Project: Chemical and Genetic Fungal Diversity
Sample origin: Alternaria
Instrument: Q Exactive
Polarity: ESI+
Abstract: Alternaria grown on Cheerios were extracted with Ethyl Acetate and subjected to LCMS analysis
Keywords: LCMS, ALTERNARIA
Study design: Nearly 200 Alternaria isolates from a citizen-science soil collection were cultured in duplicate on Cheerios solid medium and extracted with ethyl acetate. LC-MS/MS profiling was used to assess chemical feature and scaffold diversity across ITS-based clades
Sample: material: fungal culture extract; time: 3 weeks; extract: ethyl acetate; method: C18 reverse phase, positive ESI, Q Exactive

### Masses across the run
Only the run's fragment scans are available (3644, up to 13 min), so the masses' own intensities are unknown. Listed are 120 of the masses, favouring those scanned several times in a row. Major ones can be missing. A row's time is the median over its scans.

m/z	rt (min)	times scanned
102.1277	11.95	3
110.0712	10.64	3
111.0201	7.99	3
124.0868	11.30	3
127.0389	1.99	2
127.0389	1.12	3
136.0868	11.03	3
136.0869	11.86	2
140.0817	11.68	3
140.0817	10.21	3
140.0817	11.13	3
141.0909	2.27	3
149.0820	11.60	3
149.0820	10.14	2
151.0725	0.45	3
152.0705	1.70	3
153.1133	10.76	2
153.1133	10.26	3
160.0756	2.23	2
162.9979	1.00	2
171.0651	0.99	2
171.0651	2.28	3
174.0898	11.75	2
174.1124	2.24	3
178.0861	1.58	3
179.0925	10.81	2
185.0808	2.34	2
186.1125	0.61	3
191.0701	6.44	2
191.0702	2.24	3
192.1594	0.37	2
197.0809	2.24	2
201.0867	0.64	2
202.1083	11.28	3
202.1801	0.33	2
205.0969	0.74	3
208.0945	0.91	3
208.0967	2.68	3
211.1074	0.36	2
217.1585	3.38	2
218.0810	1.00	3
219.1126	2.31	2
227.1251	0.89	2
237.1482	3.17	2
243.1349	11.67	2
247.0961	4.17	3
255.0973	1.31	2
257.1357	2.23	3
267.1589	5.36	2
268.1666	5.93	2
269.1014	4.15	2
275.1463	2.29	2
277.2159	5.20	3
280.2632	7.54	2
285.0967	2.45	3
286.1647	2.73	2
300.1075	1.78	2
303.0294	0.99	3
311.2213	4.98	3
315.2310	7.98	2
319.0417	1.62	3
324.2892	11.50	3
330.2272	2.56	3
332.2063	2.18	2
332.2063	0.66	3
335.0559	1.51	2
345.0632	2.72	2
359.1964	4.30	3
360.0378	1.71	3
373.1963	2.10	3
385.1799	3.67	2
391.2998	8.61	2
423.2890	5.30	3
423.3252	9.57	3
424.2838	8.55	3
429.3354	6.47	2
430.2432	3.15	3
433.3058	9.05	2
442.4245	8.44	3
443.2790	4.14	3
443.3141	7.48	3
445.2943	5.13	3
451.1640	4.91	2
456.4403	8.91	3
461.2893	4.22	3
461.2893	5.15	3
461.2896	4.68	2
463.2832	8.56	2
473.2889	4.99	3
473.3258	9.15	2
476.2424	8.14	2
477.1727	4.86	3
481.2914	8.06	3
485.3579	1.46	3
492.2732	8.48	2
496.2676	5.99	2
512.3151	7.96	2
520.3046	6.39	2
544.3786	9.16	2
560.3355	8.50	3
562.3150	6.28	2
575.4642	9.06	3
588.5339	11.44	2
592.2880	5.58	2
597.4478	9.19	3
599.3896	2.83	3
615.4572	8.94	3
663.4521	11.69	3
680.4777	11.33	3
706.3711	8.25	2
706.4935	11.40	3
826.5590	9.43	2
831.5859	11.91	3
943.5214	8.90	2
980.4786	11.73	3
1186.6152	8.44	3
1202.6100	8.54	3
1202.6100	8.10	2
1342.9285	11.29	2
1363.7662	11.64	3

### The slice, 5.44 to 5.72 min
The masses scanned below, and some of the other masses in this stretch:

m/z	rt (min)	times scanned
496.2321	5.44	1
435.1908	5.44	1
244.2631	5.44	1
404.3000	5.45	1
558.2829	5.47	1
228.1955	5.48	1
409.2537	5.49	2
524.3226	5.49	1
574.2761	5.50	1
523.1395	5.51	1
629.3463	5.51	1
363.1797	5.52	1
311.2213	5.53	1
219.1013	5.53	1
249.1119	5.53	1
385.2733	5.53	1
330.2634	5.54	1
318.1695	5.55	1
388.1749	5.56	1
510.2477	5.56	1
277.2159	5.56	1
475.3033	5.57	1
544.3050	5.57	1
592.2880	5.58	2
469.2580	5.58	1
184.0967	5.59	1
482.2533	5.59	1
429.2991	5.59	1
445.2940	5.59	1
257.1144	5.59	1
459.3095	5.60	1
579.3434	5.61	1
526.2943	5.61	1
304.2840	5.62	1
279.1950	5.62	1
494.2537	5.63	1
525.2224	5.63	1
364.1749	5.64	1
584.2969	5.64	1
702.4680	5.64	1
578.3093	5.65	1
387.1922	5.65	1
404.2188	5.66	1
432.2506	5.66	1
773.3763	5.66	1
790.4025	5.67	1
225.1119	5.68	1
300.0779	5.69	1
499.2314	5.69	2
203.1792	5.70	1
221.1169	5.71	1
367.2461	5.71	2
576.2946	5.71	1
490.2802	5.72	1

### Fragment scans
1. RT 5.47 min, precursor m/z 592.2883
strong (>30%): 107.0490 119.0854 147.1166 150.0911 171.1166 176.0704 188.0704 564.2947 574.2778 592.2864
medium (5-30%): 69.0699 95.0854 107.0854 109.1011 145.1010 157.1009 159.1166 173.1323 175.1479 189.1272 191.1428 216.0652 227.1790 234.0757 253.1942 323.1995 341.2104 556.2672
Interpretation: Ion formula probably C32H43NNaO8+. This ion alone may not settle the call. Estimated probability 0.72.
Peaks:
  69.0699 C5H9+
  95.0854 C7H11+
  107.0490 C7H7O+
  107.0854 C8H11+
  109.1011 C8H13+
  119.0854 C9H11+
  145.1010 C11H13+
  147.1166 C11H15+
  150.0911 C9H12NO+
  157.1009 C12H13+
  159.1166 C12H15+
  171.1166 C13H15+
  173.1323 C13H17+
  175.1479 C13H19+
  176.0704 C10H10NO2+
  188.0704 C11H10NO2+
  189.1272 C13H17O+
  191.1428 C13H19O+
  216.0652 C12H10NO3+
  227.1790 C17H23+
  234.0757 C12H12NO4+
  253.1942 C19H25+
  323.1995 C22H27O2+
  341.2104 C22H29O3+
  574.2778 C32H41NNaO7+
  592.2864 precursor

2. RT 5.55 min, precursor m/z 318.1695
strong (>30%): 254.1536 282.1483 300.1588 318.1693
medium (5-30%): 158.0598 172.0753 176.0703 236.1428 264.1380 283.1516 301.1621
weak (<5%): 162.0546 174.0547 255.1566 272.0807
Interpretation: Ion formula C18H24NO4+; adduct and structure open. Estimated probability 1.00.
Peaks:
  158.0598 C10H8NO+
  172.0753 C11H10NO+
  176.0703 C10H10NO2+
  236.1428 C17H18N+
  254.1536 C17H20NO+
  264.1380 C18H18NO+
  282.1483 C18H20NO2+
  300.1588 C18H22NO3+
  318.1693 precursor

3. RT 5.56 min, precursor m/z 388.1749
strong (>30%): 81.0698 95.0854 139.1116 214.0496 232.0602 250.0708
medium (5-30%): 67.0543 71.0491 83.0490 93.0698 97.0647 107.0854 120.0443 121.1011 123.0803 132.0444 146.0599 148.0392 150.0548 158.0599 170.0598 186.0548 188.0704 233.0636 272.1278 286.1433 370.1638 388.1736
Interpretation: Ion formula C21H26NO6+; adduct and structure open. Estimated probability 0.98.
Peaks:
  67.0543 C5H7+
  71.0491 C4H7O+
  81.0698 C6H9+
  83.0490 C5H7O+
  93.0698 C7H9+
  95.0854 C7H11+
  97.0647 C6H9O+
  107.0854 C8H11+
  120.0443 C7H6NO+
  123.0803 C8H11O+
  132.0444 C8H6NO+
  139.1116 C9H15O+
  146.0599 C9H8NO+
  148.0392 C8H6NO2+
  150.0548 C8H8NO2+
  158.0599 C10H8NO+
  170.0598 C11H8NO+
  186.0548 C11H8NO2+
  188.0704 C11H10NO2+
  214.0496 C12H8NO3+
  232.0602 C12H10NO4+
  250.0708 C12H12NO5+
  272.1278 C16H18NO3+
  286.1433 C17H20NO3+
  370.1638 C21H24NO5+
  388.1736 precursor

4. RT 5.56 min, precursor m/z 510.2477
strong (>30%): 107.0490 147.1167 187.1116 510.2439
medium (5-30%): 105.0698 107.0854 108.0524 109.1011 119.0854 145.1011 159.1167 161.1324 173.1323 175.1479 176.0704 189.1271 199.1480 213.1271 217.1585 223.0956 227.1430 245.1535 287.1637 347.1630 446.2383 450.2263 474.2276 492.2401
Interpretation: Ion formula C29H36NO7+; adduct and structure open. Estimated probability 0.91.
Peaks:
  105.0698 C8H9+
  107.0490 C7H7O+
  107.0854 C8H11+
  109.1011 C8H13+
  119.0854 C9H11+
  145.1011 C11H13+
  147.1167 C11H15+
  159.1167 C12H15+
  161.1324 C12H17+
  173.1323 C13H17+
  175.1479 C13H19+
  176.0704 C10H10NO2+
  187.1116 C13H15O+
  189.1271 C13H17O+
  199.1480 C15H19+
  213.1271 C15H17O+
  217.1585 C15H21O+
  223.0956 C12H15O4+
  227.1430 C16H19O+
  245.1535 C16H21O2+
  287.1637 C18H23O3+
  347.1630 C23H23O3+
  450.2263 C27H32NO5+
  474.2276 C29H32NO5+
  510.2439 precursor

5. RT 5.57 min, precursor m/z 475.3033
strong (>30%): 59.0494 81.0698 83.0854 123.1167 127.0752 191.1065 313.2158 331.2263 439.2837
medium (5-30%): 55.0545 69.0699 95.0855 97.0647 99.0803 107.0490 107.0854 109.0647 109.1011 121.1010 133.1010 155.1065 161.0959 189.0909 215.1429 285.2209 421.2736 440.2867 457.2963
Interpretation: Ion C28H43O6+, likely [M+H]+ of C28H42O6; structure open. Estimated probability 0.74.
Peaks:
  55.0545 C4H7+
  59.0494 C3H7O+
  69.0699 C5H9+
  81.0698 C6H9+
  83.0854 C6H11+
  95.0855 C7H11+
  97.0647 C6H9O+
  99.0803 C6H11O+
  107.0490 C7H7O+
  107.0854 C8H11+
  109.0647 C7H9O+
  109.1011 C8H13+
  123.1167 C9H15+
  127.0752 C7H11O2+
  133.1010 C10H13+
  155.1065 C9H15O2+
  161.0959 C11H13O+
  189.0909 C12H13O2+
  191.1065 C12H15O2+
  215.1429 C15H19O+
  285.2209 C20H29O+
  313.2158 C21H29O2+
  331.2263 C21H31O3+
  421.2736 C28H37O3+
  439.2837 C28H39O4+

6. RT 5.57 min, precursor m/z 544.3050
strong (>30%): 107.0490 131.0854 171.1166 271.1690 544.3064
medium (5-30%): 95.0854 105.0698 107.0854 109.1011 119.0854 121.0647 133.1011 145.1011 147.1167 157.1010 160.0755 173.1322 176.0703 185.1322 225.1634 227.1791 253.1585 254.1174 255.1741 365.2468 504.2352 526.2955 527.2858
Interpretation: Ion C34H42NO5+, likely [M+H]+ of C34H41NO5; structure open. Estimated probability 0.74.
Candidates for C34H41NO5 [M+H]+, with the chance of each:
  Phomapyrrolidone C, CC1=CC2(C)C(=C(C)C3C4CC(C)CC(C)C4C4Oc5ccc(cc5)CC5(O)N=C(O)C6(OC56)C(=O)C2C43)C1C (0.09)
  CC1=CC2(C)C3C(=O)C45C(=O)NC(O)(Cc6ccc(cc6)OC6C7C(C)CC(CO)CC7C1C63)C4CC=C(C)C25 (0.04)
  none of these (0.87)
Peaks:
  95.0854 C7H11+
  105.0698 C8H9+
  107.0490 C7H7O+
  107.0854 C8H11+
  109.1011 C8H13+
  119.0854 C9H11+
  121.0647 C8H9O+
  131.0854 C10H11+
  133.1011 C10H13+
  145.1011 C11H13+
  147.1167 C11H15+
  157.1010 C12H13+
  160.0755 C10H10NO+
  171.1166 C13H15+
  173.1322 C13H17+
  176.0703 C10H10NO2+
  185.1322 C14H17+
  225.1634 C17H21+
  227.1791 C17H23+
  253.1585 C18H21O+
  254.1174 C16H16NO2+
  255.1741 C18H23O+
  271.1690 C18H23O2+
  365.2468 C25H33O2+
  526.2955 C34H40NO4+
  544.3064 precursor

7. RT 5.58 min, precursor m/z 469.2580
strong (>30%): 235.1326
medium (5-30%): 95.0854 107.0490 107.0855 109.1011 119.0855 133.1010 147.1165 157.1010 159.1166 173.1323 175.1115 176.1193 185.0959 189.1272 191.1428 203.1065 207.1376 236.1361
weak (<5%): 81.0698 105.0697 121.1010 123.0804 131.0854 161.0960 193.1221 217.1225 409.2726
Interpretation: Ion formula C28H37O6+; adduct and structure open. Estimated probability 0.96.
Peaks:
  81.0698 C6H9+
  95.0854 C7H11+
  107.0490 C7H7O+
  107.0855 C8H11+
  109.1011 C8H13+
  119.0855 C9H11+
  123.0804 C8H11O+
  131.0854 C10H11+
  133.1010 C10H13+
  147.1165 C11H15+
  157.1010 C12H13+
  159.1166 C12H15+
  161.0960 C11H13O+
  173.1323 C13H17+
  175.1115 C12H15O+
  185.0959 C13H13O+
  189.1272 C13H17O+
  191.1428 C13H19O+
  193.1221 C12H17O2+
  203.1065 C13H15O2+
  207.1376 C13H19O2+
  235.1326 C14H19O3+

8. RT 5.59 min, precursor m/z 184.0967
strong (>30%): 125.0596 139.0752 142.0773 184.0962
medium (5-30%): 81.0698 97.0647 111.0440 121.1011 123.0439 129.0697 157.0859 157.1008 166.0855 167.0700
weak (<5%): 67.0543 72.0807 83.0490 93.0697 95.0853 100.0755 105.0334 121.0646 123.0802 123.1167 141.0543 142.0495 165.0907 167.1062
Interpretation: Ion C9H14NO3+, likely [M+H]+ of C9H13NO3; structure open. Estimated probability 0.89.
Candidates for C9H13NO3 [M+H]+, with the chance of each:
  3-Aipta, CC(=O)C1=C(O)C(C(C)C)NC1=O (0.19)
  none of these (0.81)
Peaks:
  67.0543 C5H7+
  72.0807 C4H10N+
  81.0698 C6H9+
  83.0490 C5H7O+
  93.0697 C7H9+
  95.0853 C7H11+
  97.0647 C6H9O+
  100.0755 C5H10NO+
  105.0334 C7H5O+
  111.0440 C6H7O2+
  121.0646 C8H9O+
  123.0439 C7H7O2+
  123.0802 C8H11O+
  125.0596 C7H9O2+
  139.0752 C8H11O2+
  141.0543 C7H9O3+
  142.0495 C6H8NO3+
  157.0859 C8H13O3+
  166.0855 C9H12NO2+
  167.0700 C9H11O3+
  184.0962 precursor

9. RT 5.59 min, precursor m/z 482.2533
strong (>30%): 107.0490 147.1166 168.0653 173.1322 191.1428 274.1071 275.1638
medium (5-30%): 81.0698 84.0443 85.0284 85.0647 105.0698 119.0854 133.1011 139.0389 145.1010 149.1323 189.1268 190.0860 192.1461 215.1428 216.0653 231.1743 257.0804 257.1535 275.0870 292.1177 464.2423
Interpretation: Ion formula C28H36NO6+; adduct and structure open. This ion alone may not settle the call. Estimated probability 0.92.
Peaks:
  81.0698 C6H9+
  84.0443 C4H6NO+
  85.0284 C4H5O2+
  85.0647 C5H9O+
  105.0698 C8H9+
  107.0490 C7H7O+
  119.0854 C9H11+
  133.1011 C10H13+
  139.0389 C7H7O3+
  145.1010 C11H13+
  147.1166 C11H15+
  149.1323 C11H17+
  168.0653 C8H10NO3+
  173.1322 C13H17+
  189.1268 C13H17O+
  190.0860 C11H12NO2+
  191.1428 C13H19O+
  215.1428 C15H19O+
  216.0653 C12H10NO3+
  231.1743 C16H23O+
  257.0804 C15H13O4+
  257.1535 C17H21O2+
  274.1071 C15H16NO4+
  275.1638 C17H23O3+
  292.1177 C15H18NO5+
  464.2423 C28H34NO5+

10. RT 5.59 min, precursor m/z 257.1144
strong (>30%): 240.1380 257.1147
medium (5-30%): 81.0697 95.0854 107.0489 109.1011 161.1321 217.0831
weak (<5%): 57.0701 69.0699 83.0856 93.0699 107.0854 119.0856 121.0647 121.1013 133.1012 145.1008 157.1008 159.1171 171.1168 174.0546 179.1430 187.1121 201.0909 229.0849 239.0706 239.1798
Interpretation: Ion formula C14H18NaO3+; adduct and structure open. This ion alone may not settle the call.

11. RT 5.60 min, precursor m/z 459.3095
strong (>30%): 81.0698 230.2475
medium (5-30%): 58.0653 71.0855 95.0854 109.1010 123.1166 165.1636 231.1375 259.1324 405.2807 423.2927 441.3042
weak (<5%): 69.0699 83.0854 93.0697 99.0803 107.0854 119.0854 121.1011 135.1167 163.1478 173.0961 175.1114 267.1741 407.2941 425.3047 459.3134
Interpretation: Ion formula probably C28H43O5+.

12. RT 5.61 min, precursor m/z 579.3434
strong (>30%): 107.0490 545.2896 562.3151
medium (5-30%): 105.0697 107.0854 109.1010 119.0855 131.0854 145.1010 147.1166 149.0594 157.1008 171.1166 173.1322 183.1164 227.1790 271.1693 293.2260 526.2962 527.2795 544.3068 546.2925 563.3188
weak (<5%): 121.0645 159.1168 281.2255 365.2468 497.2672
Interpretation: Neutral losses: H2O + NH3 to 544.3068. Fragments with one fitting formula: 173.1322 C13H17+, 171.1166 C13H15+, 157.1008 C12H13+, 147.1166 C11H15+, 145.1010 C11H13+, 131.0854 C10H11+, 119.0855 C9H11+, 109.1010 C8H13+, 107.0854 C8H11+, 107.0490 C7H7O+, 105.0697 C8H9+. Ranked ion formulas (unconfirmed): C34H47N2O6+, score 0.23.

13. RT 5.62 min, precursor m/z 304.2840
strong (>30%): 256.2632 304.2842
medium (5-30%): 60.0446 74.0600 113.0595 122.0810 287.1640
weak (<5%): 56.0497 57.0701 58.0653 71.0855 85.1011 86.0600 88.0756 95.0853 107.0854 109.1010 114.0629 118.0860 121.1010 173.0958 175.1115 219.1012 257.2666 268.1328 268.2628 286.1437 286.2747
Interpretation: Tentatively N,N-bis(2-hydroxyethyl)tridecan-1-amine oxide, CCCCCCCCCCCCC[N+]([O-])(CCO)CCO or a related isomer (C17H37NO3, [M+H]+). Estimated probability 0.58. Class: Organonitrogen compounds.
Peaks:
  56.0497 C3H6N+
  57.0701 C4H9+
  58.0653 C3H8N+
  60.0446 C2H6NO+
  71.0855 C5H11+
  74.0600 C3H8NO+
  85.1011 C6H13+
  86.0600 C4H8NO+
  88.0756 C4H10NO+
  107.0854 C8H11+
  113.0595 C6H9O2+
  118.0860 C5H12NO2+
  122.0810 C4H12NO3+
  256.2632 C16H34NO+
  268.2628 C17H34NO+
  304.2842 precursor

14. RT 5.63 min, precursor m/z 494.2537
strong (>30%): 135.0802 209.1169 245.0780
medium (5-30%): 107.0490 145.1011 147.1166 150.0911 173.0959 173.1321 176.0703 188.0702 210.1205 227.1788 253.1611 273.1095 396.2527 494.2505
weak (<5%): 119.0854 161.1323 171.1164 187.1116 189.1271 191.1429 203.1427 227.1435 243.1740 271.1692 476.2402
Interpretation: Fragments with one fitting formula: 173.1321 C13H17+, 150.0911 C9H12NO+, 147.1166 C11H15+, 145.1011 C11H13+, 135.0802 C9H11O+, 107.0490 C7H7O+. Ranked ion formulas (unconfirmed): C24H41NNaO6S+, score 0.21.

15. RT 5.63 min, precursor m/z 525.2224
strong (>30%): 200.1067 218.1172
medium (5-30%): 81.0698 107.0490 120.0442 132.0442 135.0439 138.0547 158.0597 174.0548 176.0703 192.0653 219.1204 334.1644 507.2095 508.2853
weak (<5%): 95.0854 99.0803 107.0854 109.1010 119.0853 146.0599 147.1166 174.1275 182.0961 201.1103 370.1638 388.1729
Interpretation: Ion formula probably C28H33N2O8+. Estimated probability 0.52.
Peaks:
  81.0698 C6H9+
  99.0803 C6H11O+
  107.0490 C7H7O+
  120.0442 C7H6NO+
  132.0442 C8H6NO+
  135.0439 C8H7O2+
  138.0547 C7H8NO2+
  147.1166 C11H15+
  158.0597 C10H8NO+
  174.0548 C10H8NO2+
  176.0703 C10H10NO2+
  182.0961 C13H12N+
  192.0653 C10H10NO3+
  200.1067 C13H14NO+
  218.1172 C13H16NO2+
  334.1644 C18H24NO5+

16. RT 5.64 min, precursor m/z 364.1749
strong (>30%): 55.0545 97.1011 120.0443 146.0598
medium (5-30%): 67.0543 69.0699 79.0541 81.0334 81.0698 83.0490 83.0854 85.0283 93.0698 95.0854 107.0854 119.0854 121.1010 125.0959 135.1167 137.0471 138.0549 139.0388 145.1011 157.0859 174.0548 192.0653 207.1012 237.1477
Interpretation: Ion formula C19H26NO6+; adduct and structure open. Estimated probability 0.97.
Peaks:
  55.0545 C4H7+
  67.0543 C5H7+
  69.0699 C5H9+
  79.0541 C6H7+
  81.0334 C5H5O+
  81.0698 C6H9+
  83.0490 C5H7O+
  83.0854 C6H11+
  85.0283 C4H5O2+
  93.0698 C7H9+
  95.0854 C7H11+
  97.1011 C7H13+
  107.0854 C8H11+
  119.0854 C9H11+
  120.0443 C7H6NO+
  125.0959 C8H13O+
  135.1167 C10H15+
  137.0471 C7H7NO2+•
  138.0549 C7H8NO2+
  139.0388 C7H7O3+
  145.1011 C11H13+
  146.0598 C9H8NO+
  157.0859 C8H13O3+
  174.0548 C10H8NO2+
  192.0653 C10H10NO3+
  207.1012 C12H15O3+
  237.1477 C14H21O3+

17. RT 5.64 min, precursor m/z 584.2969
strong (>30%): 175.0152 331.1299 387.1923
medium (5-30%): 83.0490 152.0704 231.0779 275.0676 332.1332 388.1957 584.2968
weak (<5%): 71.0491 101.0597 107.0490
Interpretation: Ranked ion formulas (unconfirmed): C29H47NO9P+, score 0.89. If C29H47NO9P+: assigned product ions: 387.1923 C19H32O6P+, 331.1299 C15H24O6P+, 275.0676 C11H16O6P+, 231.0779 C10H16O4P+, 175.0152 C6H8O4P+, 152.0704 C8H10NO2+, 107.0490 C7H7O+, 101.0597 C5H9O2+, 83.0490 C5H7O+, 71.0491 C4H7O+.

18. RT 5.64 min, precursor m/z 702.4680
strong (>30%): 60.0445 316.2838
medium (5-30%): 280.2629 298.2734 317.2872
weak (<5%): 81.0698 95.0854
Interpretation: Fragments with one fitting formula: 60.0445 C2H6NO+. Ranked ion formulas (unconfirmed): C39H64N3O8+, score 0.32.

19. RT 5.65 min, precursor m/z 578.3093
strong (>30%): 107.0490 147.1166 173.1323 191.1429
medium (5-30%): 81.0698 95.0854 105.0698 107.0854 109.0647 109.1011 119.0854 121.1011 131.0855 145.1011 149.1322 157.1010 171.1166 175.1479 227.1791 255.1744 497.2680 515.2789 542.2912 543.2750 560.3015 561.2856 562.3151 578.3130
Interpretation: Ranked ion formulas (unconfirmed): C34H44NO7+, score 0.75. If C34H44NO7+: assigned ions: 561.2856 C34H41O7+, 560.3015 C34H42NO6+, 543.2750 C34H39O6+, 542.2912 C34H40NO5+, 515.2789 C33H39O5+, 497.2680 C33H37O4+, 255.1744 C18H23O+, 227.1791 C17H23+, 191.1429 C13H19O+, 175.1479 C13H19+, 173.1323 C13H17+, 171.1166 C13H15+, 157.1010 C12H13+, 149.1322 C11H17+, 147.1166 C11H15+, 145.1011 C11H13+, 131.0855 C10H11+, 119.0854 C9H11+, 109.1011 C8H13+, 109.0647 C7H9O+, 107.0854 C8H11+, 107.0490 C7H7O+, 105.0698 C8H9+, 95.0854 C7H11+, 81.0698 C6H9+.

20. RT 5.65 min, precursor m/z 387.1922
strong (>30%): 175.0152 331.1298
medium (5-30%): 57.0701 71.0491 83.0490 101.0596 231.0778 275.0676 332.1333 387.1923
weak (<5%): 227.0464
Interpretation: Ion formula probably C21H27N2O5+.

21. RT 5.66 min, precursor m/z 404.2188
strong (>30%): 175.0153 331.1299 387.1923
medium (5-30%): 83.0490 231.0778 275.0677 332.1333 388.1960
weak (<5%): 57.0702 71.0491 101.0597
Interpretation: Likely metal adduct ion. Estimated probability 0.57.

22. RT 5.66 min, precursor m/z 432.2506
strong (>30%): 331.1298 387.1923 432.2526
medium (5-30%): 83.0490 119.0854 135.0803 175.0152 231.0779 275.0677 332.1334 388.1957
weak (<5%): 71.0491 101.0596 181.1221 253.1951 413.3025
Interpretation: Neutral losses: C2H7N to 387.1923. Fragments with one fitting formula: 135.0803 C9H11O+, 119.0854 C9H11+, 83.0490 C5H7O+. Ranked ion formulas (unconfirmed): C21H39NO6P+, score 0.16.

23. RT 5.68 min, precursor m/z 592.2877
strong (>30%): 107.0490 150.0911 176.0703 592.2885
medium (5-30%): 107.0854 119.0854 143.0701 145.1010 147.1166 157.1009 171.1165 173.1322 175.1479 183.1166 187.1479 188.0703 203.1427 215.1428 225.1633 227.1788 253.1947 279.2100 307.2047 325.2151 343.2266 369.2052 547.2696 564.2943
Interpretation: Ion C32H43NNaO8+, likely [M+Na]+ of C32H43NO8; structure open. This ion alone may not settle the call. Estimated probability 0.71.
Peaks:
  107.0490 C7H7O+
  107.0854 C8H11+
  119.0854 C9H11+
  143.0701 C7H11O3+
  145.1010 C11H13+
  147.1166 C11H15+
  150.0911 C9H12NO+
  157.1009 C12H13+
  171.1165 C13H15+
  173.1322 C13H17+
  175.1479 C13H19+
  176.0703 C10H10NO2+
  183.1166 C14H15+
  187.1479 C14H19+
  188.0703 C11H10NO2+
  203.1427 C14H19O+
  215.1428 C15H19O+
  225.1633 C17H21+
  227.1788 C17H23+
  253.1947 C19H25+
  279.2100 C21H27+
  307.2047 C22H27O+
  325.2151 C22H29O2+
  343.2266 C22H31O3+
  369.2052 C23H29O4+
  564.2943 C31H43NNaO7+
  592.2885 precursor

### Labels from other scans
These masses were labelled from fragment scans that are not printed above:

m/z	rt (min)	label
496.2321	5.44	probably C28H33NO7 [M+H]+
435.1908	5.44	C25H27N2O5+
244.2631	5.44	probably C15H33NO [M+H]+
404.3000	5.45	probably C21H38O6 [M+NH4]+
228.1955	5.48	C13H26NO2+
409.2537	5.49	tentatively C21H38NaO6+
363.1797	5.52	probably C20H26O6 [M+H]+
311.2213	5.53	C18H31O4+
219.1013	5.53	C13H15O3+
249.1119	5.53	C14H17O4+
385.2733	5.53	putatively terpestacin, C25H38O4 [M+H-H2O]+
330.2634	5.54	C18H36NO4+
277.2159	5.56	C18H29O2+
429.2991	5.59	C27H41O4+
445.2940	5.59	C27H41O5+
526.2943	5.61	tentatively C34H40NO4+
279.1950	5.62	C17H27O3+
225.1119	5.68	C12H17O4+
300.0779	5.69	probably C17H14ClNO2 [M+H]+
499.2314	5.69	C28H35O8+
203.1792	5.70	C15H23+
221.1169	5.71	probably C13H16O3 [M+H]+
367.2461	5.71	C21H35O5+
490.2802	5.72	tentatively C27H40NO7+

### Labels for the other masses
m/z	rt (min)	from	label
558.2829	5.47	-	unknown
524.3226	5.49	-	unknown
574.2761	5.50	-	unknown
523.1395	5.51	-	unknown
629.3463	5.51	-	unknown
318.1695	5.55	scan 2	C18H24NO4+
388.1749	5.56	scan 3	C21H26NO6+
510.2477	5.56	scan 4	C29H36NO7+
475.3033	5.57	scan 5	probably C28H42O6 [M+H]+
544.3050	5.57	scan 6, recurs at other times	probably C34H41NO5 [M+H]+ (perhaps background, or a peak's tail)
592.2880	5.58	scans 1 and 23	probably C32H43NO8 [M+Na]+
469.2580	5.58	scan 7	C28H37O6+
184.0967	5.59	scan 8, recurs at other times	probably C9H13NO3 [M+H]+ (perhaps background, or a peak's tail)
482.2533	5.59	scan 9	probably C28H36NO6+
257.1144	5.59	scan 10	probably C14H18NaO3+
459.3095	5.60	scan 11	tentatively C28H43O5+
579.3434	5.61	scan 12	unknown
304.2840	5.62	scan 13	tentatively N,N-bis(2-hydroxyethyl)tridecan-1-amine oxide or an isomer, C17H37NO3 [M+H]+, usually a lab contaminant
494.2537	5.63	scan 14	unknown
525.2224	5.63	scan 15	tentatively C28H33N2O8+
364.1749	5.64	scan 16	C19H26NO6+
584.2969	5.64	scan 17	unknown
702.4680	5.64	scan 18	unknown
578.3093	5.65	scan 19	unknown
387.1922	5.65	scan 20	tentatively C21H27N2O5+
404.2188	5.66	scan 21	probably a metal adduct ion
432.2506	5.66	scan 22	unknown
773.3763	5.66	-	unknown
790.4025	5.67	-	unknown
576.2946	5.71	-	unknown